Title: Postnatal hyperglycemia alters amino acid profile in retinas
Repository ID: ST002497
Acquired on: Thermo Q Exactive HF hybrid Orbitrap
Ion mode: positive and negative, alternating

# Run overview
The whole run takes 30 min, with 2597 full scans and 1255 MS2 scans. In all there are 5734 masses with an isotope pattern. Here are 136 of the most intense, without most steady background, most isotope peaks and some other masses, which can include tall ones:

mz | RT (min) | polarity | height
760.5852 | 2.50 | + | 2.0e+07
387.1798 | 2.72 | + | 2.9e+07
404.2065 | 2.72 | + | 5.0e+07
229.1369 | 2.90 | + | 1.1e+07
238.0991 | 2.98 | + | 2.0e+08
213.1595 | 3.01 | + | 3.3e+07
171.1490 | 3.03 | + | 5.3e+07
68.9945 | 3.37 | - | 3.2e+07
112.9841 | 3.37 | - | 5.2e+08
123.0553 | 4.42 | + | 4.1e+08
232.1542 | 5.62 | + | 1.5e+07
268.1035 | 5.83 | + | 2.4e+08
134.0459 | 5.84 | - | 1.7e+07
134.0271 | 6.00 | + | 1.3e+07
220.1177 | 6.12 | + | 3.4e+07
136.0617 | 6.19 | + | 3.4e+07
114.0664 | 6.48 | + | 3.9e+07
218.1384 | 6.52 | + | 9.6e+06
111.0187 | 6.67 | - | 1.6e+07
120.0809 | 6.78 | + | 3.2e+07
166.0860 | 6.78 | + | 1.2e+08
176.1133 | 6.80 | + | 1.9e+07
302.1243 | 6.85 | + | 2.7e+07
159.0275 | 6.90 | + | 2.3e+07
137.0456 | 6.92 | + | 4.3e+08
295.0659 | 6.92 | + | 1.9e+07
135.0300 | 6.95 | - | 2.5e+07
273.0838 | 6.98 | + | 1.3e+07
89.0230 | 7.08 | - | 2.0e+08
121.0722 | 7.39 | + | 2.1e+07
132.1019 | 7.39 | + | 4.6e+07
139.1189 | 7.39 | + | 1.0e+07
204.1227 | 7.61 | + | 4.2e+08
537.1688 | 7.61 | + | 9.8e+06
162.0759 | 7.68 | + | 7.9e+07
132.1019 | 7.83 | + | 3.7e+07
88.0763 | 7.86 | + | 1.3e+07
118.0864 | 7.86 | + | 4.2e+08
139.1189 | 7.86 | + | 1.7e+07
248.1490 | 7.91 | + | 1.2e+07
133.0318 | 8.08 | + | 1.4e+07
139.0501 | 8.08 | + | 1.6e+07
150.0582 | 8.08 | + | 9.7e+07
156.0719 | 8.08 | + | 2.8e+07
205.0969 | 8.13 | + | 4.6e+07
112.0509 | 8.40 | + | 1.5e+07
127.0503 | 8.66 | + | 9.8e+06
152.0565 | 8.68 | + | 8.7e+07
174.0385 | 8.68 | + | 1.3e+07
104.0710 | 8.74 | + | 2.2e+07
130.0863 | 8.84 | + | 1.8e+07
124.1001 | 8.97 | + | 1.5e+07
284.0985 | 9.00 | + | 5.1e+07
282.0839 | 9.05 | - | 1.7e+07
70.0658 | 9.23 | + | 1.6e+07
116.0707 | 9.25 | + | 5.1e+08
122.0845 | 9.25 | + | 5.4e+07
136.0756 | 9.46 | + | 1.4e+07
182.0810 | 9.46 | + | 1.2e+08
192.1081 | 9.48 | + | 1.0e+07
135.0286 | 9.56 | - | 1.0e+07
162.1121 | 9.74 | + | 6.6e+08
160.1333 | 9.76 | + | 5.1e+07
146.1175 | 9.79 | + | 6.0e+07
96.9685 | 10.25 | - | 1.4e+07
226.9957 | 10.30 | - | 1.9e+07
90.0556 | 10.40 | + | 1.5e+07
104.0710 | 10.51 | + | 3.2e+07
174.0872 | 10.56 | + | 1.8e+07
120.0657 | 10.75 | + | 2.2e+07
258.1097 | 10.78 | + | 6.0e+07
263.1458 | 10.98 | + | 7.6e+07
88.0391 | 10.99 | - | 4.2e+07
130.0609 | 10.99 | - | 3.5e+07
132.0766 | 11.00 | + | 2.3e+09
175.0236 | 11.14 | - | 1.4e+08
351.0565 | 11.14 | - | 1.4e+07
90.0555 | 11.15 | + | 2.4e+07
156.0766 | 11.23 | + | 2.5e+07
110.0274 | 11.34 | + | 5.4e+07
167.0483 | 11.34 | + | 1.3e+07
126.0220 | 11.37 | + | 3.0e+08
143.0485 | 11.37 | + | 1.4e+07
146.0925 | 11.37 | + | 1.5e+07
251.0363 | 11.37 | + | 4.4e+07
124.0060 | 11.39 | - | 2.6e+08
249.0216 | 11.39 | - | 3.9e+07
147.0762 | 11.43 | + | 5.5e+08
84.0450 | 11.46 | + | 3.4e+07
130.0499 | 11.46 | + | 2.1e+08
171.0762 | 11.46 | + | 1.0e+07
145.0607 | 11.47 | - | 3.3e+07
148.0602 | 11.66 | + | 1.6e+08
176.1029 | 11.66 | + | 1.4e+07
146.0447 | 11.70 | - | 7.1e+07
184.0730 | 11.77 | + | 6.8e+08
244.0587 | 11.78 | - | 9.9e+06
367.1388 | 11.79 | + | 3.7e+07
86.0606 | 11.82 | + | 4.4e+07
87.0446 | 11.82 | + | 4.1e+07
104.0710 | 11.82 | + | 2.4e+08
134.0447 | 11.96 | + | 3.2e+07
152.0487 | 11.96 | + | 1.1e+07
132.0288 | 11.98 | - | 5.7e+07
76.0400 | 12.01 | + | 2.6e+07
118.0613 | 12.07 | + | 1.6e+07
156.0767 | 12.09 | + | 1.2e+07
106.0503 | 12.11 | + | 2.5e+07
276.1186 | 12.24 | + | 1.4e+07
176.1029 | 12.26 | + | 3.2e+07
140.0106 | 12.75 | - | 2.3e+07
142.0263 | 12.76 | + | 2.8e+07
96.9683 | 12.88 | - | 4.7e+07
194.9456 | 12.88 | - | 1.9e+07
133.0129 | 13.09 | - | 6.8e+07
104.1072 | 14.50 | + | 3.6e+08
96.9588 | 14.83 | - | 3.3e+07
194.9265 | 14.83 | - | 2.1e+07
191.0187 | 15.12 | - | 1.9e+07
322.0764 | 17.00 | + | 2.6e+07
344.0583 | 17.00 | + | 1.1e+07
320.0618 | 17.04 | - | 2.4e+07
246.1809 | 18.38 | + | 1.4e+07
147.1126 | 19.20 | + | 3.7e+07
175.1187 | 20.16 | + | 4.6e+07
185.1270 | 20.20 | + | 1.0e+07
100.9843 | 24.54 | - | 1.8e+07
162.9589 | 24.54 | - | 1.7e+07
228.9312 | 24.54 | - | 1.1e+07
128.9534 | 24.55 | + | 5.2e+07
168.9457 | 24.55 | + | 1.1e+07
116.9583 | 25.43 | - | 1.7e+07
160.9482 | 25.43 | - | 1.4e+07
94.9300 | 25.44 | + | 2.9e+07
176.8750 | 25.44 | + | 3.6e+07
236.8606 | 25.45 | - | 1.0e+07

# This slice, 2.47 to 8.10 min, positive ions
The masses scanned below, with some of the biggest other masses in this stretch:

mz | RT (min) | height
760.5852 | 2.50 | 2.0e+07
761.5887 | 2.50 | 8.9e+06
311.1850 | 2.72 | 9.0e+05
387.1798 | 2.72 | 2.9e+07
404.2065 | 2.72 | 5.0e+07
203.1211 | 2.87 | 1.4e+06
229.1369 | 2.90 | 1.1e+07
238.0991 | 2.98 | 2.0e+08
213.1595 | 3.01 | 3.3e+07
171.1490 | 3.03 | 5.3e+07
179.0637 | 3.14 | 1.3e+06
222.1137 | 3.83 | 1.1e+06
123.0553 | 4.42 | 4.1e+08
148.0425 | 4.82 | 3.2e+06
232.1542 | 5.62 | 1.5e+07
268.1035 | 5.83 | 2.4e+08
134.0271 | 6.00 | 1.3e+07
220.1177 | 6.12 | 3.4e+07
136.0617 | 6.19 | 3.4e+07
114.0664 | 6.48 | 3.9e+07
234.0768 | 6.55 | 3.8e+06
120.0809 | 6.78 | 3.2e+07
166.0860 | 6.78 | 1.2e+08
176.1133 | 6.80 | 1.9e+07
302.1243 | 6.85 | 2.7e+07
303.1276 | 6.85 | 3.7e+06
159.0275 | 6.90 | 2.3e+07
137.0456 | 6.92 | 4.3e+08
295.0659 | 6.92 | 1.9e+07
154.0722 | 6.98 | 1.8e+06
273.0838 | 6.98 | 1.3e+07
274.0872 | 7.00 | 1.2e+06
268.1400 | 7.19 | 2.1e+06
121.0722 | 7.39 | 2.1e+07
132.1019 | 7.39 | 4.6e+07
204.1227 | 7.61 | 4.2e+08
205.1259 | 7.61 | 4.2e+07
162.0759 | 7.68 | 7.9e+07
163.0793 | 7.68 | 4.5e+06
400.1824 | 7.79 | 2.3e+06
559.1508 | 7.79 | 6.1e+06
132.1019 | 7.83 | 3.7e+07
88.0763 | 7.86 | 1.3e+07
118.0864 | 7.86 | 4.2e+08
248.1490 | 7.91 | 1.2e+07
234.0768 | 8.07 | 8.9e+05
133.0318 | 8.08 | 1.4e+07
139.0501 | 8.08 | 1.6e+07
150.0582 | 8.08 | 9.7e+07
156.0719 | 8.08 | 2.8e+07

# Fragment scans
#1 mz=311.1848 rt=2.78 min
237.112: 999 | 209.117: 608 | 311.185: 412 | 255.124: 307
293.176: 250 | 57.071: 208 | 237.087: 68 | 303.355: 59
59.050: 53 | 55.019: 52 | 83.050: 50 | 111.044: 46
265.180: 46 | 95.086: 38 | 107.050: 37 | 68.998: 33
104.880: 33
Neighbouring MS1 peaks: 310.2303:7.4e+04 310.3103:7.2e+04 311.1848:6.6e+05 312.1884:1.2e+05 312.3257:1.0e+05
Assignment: C17H27O5+; most likely C17H26O5 as [M+H]+. No structure assigned. Estimated probability 0.86.
Annotated peaks: 311.185 C17H27O5+ precursor; 293.176 C17H25O4+ loss of H2O; 265.180 C16H25O3+ loss of CH2O2; 255.124 C13H19O5+ loss of C4H8; 237.112 C13H17O4+ loss of C4H10O; 209.117 C12H17O3+ loss of C5H10O2; 111.044 C6H7O2+; 83.050 C5H7O+; 59.050 C3H7O+; 57.071 C4H9+; 55.019 C3H3O+

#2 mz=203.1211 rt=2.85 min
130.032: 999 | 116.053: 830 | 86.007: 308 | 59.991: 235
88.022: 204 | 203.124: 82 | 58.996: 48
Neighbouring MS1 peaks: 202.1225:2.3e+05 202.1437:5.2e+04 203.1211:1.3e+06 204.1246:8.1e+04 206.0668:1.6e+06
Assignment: Likely N,N-diethylmorpholine-4-carbothioamide, CCN(CC)C(=S)N1CCOCC1 (C9H18N2OS, [M+H]+). Estimated probability 0.72. Class: Oxazinanes.
Candidates for C9H18N2OS [M+H]+, with the chance of each: 0.72 N,N-diethylmorpholine-4-carbothioamide, CCN(CC)C(=S)N1CCOCC1; 0.28 none of these
Annotated peaks: 203.124 C9H19N2OS+ precursor; 130.032 C5H8NOS+ (*C(=S)N1CCOCC1); 116.053 C5H10NS+ (*C(=S)N(CC)CC); 88.022 C3H6NS+ loss of C6H13NO; 86.007 C3H4NS+ loss of C6H15NO; 59.991 CH2NS+ loss of C8H17NO; 58.996 C2H3S+ loss of C7H16N2O

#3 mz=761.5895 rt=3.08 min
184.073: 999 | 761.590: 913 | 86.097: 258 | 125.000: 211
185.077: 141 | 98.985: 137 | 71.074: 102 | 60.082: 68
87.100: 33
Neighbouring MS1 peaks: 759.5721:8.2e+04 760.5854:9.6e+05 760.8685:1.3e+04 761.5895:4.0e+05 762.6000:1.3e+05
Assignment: Ion formula probably C42H83NO8P+. Estimated probability 0.88. Class: Glycerophospholipids. The selected precursor is its M+1 isotope peak.

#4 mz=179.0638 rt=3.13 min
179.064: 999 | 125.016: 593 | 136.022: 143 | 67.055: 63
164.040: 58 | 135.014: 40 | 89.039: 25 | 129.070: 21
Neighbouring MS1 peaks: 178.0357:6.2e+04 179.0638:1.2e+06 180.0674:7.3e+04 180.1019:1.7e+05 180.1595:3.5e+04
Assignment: Ion formula probably C9H11N2S+. The call may need more than this one scan.

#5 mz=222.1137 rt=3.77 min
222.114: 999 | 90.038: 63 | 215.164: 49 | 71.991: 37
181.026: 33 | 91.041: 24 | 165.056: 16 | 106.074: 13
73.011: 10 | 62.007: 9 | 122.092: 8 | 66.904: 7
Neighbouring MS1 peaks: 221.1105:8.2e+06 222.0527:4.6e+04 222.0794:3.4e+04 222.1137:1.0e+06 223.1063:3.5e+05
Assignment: C12H16N2S, seen as [M+H]+; assigned to Xylazine, Cc1cccc(C)c1NC1=NCCCS1. The selected precursor is its M+1 isotope peak. Estimated probability 0.93.

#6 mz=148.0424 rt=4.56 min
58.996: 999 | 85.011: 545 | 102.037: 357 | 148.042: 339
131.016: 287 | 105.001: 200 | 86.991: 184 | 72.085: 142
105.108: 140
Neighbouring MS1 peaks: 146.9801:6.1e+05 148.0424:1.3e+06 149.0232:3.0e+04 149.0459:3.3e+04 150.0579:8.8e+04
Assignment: Tentatively 2-methyl-1,3-thiazolidine-4-carboxylic acid, CC1NC(C(=O)O)CS1 (C5H9NO2S, [M+H]+). Estimated probability 0.69.
Candidates for C5H9NO2S [M+H]+, with the chance of each: 0.69 2-methyl-1,3-thiazolidine-4-carboxylic acid, CC1NC(C(=O)O)CS1; 0.31 none of these
Annotated peaks: 148.042 C5H10NO2S+ precursor; 131.016 C5H7O2S+ loss of NH3; 105.001 C3H5O2S+ loss of C2H5N; 102.037 C4H8NS+ loss of CH2O2; 86.991 C3H3OS+ loss of C2H7NO; 85.011 C4H5S+ loss of CH5NO2; 58.996 C2H3S+ loss of C3H7NO2

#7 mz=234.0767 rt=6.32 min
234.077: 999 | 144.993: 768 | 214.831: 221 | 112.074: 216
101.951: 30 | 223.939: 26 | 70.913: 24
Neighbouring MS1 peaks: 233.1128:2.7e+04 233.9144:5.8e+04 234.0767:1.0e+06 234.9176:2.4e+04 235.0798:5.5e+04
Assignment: Ion formula probably C7H17NNaO4S+. Estimated probability 0.64. Class: Organic sulfonic acids and derivatives.
Candidates for C7H17NO4S [M+Na]+, with the chance of each: 0.11 C[N+](C)(CCO)CCCS(=O)(=O)[O-]; 0.89 none of these
Annotated peaks: 234.077 C7H17NNaO4S+ precursor; 144.993 C3H6NaO3S+ loss of C4H11NO; 112.074 C4H11NNaO+ loss of C3H6O3S

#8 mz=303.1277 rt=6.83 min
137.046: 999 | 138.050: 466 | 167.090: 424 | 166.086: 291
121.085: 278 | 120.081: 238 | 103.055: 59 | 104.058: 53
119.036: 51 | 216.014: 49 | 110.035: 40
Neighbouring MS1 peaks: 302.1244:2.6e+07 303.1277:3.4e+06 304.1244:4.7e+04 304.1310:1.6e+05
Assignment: Fragments with one fitting formula: 137.046 C5H5N4O+, 120.081 C8H10N+, 103.055 C8H7+. Tentative formulas, best first: C15H19N4OS+ 0.08.

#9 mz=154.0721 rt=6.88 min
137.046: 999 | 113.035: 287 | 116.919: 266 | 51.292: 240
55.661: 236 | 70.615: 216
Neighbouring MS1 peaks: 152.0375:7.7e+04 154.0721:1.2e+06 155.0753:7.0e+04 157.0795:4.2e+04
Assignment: C5H8N5O+; most likely C5H7N5O as [M+H]+. No structure assigned. Some main peaks are unassigned, so the spectrum may be mixed.

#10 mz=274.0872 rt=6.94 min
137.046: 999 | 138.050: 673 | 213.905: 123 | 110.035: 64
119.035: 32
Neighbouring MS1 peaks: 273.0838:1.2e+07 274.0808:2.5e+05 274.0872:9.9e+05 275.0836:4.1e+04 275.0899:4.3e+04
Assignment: Composition C10H9N8O2+; not identified further. The selected precursor is its M+1 isotope peak. Estimated probability 0.96.

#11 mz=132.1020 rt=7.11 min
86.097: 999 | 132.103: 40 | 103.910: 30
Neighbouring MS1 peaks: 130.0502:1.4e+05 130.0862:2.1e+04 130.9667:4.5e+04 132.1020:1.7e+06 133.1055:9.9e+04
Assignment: C6H14NO2+; most likely C6H13NO2 as [M+H]+. No structure assigned. Estimated probability 0.80. Class: Carboxylic acids and derivatives.
Candidates for C6H13NO2 [M+H]+, with the chance of each: 0.27 Isoleucine, CCC(C)C(N)C(=O)O; 0.06 Leucine, CC(C)CC(N)C(=O)O; 0.67 none of these
Annotated peaks: 132.103 C6H14NO2+ precursor; 86.097 C5H12N+ loss of CH2O2

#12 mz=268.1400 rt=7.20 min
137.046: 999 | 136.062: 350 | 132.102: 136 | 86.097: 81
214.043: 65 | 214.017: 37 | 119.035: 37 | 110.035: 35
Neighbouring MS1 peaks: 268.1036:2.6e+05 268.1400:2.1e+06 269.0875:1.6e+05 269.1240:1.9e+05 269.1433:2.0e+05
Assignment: C11H18N5O3+; most likely C11H17N5O3 as [M+H]+. No structure assigned. Estimated probability 0.89. Class: Carboxylic acids and derivatives.
Annotated peaks: 137.046 C5H5N4O+ loss of C6H13NO2; 136.062 C5H6N5+ loss of C6H12O3; 132.102 C6H14NO2+ loss of C5H4N4O; 86.097 C5H12N+ loss of C6H6N4O3

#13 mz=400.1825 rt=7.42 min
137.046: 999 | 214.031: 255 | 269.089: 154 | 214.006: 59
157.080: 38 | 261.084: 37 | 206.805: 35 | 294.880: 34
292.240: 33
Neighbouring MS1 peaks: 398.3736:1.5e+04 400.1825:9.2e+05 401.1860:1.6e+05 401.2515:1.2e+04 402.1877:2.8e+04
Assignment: Fragments with one fitting formula: 137.046 C5H5N4O+. Tentative formulas, best first: C16H26N5O7+ 0.13.

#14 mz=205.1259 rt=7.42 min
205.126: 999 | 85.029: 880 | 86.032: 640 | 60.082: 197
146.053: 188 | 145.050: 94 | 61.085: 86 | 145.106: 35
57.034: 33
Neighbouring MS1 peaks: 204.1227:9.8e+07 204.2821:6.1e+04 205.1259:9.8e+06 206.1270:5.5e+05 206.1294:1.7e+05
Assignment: Composition C9H18NO4+; not identified further. Estimated probability 0.98. Class: Carboxylic acids and derivatives. The selected precursor is its M+1 isotope peak.

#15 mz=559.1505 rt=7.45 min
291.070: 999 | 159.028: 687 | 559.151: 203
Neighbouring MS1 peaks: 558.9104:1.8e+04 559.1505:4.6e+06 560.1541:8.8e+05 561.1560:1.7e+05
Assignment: Composition C20H24N8NaO10+; not identified further. A better scan would help confirm this. Estimated probability 0.96.

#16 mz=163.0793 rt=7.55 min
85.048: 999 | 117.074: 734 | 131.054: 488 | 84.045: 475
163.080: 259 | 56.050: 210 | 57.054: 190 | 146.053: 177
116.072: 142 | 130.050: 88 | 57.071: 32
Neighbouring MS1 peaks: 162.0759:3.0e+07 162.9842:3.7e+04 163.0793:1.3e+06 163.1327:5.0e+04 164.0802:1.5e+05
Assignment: Composition C6H12NO4+; not identified further. The selected precursor is its M+1 isotope peak.

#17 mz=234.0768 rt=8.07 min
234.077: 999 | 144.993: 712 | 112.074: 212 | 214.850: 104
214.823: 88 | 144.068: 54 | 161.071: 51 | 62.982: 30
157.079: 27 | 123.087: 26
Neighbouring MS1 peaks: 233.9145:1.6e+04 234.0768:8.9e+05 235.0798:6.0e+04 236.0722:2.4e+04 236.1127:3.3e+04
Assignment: Ion formula probably C7H17NNaO4S+. Estimated probability 0.53. Class: Organic sulfonic acids and derivatives.
Candidates for C7H17NO4S [M+Na]+, with the chance of each: 0.12 C[N+](C)(CCO)CCCS(=O)(=O)[O-]; 0.88 none of these
Annotated peaks: 234.077 C7H17NNaO4S+ precursor; 144.993 C3H6NaO3S+ loss of C4H11NO; 112.074 C4H11NNaO+ loss of C3H6O3S

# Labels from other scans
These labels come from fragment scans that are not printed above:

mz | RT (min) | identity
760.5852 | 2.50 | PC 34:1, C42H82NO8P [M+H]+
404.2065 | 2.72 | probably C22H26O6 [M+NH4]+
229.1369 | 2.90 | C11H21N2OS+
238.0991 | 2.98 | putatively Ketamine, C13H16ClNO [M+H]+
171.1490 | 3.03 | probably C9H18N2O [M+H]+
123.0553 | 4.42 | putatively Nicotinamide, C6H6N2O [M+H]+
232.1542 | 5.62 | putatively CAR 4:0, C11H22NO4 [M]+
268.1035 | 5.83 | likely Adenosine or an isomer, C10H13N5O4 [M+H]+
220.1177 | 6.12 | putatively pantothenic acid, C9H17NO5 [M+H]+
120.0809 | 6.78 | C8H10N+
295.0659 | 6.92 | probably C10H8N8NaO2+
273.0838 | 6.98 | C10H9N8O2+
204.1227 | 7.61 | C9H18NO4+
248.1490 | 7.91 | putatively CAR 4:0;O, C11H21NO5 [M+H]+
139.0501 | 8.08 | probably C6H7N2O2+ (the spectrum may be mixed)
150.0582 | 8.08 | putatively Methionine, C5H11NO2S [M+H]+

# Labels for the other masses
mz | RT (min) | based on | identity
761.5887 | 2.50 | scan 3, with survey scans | probably an isotope peak of 760.5852
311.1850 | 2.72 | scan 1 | probably C17H26O5 [M+H]+
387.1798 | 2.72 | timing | probably [M+H]+ of the molecule that gives 404.2065 (C22H26O6)
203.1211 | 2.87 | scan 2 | likely N,N-diethylmorpholine-4-carbothioamide, C9H18N2OS [M+H]+, usually a lab contaminant
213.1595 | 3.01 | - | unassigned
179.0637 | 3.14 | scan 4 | tentatively C9H11N2S+
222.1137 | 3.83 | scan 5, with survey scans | probably an isotope peak of 221.1105
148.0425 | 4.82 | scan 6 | tentatively 2-methyl-1,3-thiazolidine-4-carboxylic acid, C5H9NO2S [M+H]+
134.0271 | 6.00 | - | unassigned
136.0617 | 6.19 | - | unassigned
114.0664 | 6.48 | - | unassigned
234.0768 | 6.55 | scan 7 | tentatively C7H17NNaO4S+
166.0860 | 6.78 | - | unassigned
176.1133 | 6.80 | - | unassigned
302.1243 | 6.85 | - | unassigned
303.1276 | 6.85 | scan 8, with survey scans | probably an isotope peak of 302.1243
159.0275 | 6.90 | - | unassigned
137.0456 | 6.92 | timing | probably [M+H-NH3]+ of the molecule that gives 154.0722 (C5H7N5O)
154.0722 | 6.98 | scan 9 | probably C5H7N5O [M+H]+ (the spectrum may be mixed)
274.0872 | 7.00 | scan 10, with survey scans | probably an isotope peak of 273.0838
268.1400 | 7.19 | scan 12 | probably C11H17N5O3 [M+H]+
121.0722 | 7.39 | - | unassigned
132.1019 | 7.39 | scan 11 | probably C6H13NO2 [M+H]+
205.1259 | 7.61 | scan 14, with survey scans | probably an isotope peak of 204.1227
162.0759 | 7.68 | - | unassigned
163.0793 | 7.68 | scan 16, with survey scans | probably an isotope peak of 162.0759
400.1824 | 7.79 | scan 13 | unassigned
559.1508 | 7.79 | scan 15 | probably C20H24N8NaO10+
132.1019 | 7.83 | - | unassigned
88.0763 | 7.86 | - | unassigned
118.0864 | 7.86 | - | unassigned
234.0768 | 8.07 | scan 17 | tentatively C7H17NNaO4S+
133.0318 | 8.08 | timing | probably [M+H-NH3]+ of the molecule that gives 150.0582 (putatively Methionine)
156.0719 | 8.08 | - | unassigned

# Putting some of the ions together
- At 2.72 min, 2 masses probably come from one molecule, C22H26O6: 404.2065 [M+NH4]+ and 387.1798 [M+H]+.
- At 6.98 min, 2 masses probably come from one molecule, C5H7N5O: 154.0722 [M+H]+ and 137.0456 [M+H-NH3]+.
- At 8.08 min, 2 masses probably come from one molecule, putatively Methionine (C5H11NO2S): 150.0582 [M+H]+ and 133.0318 [M+H-NH3]+.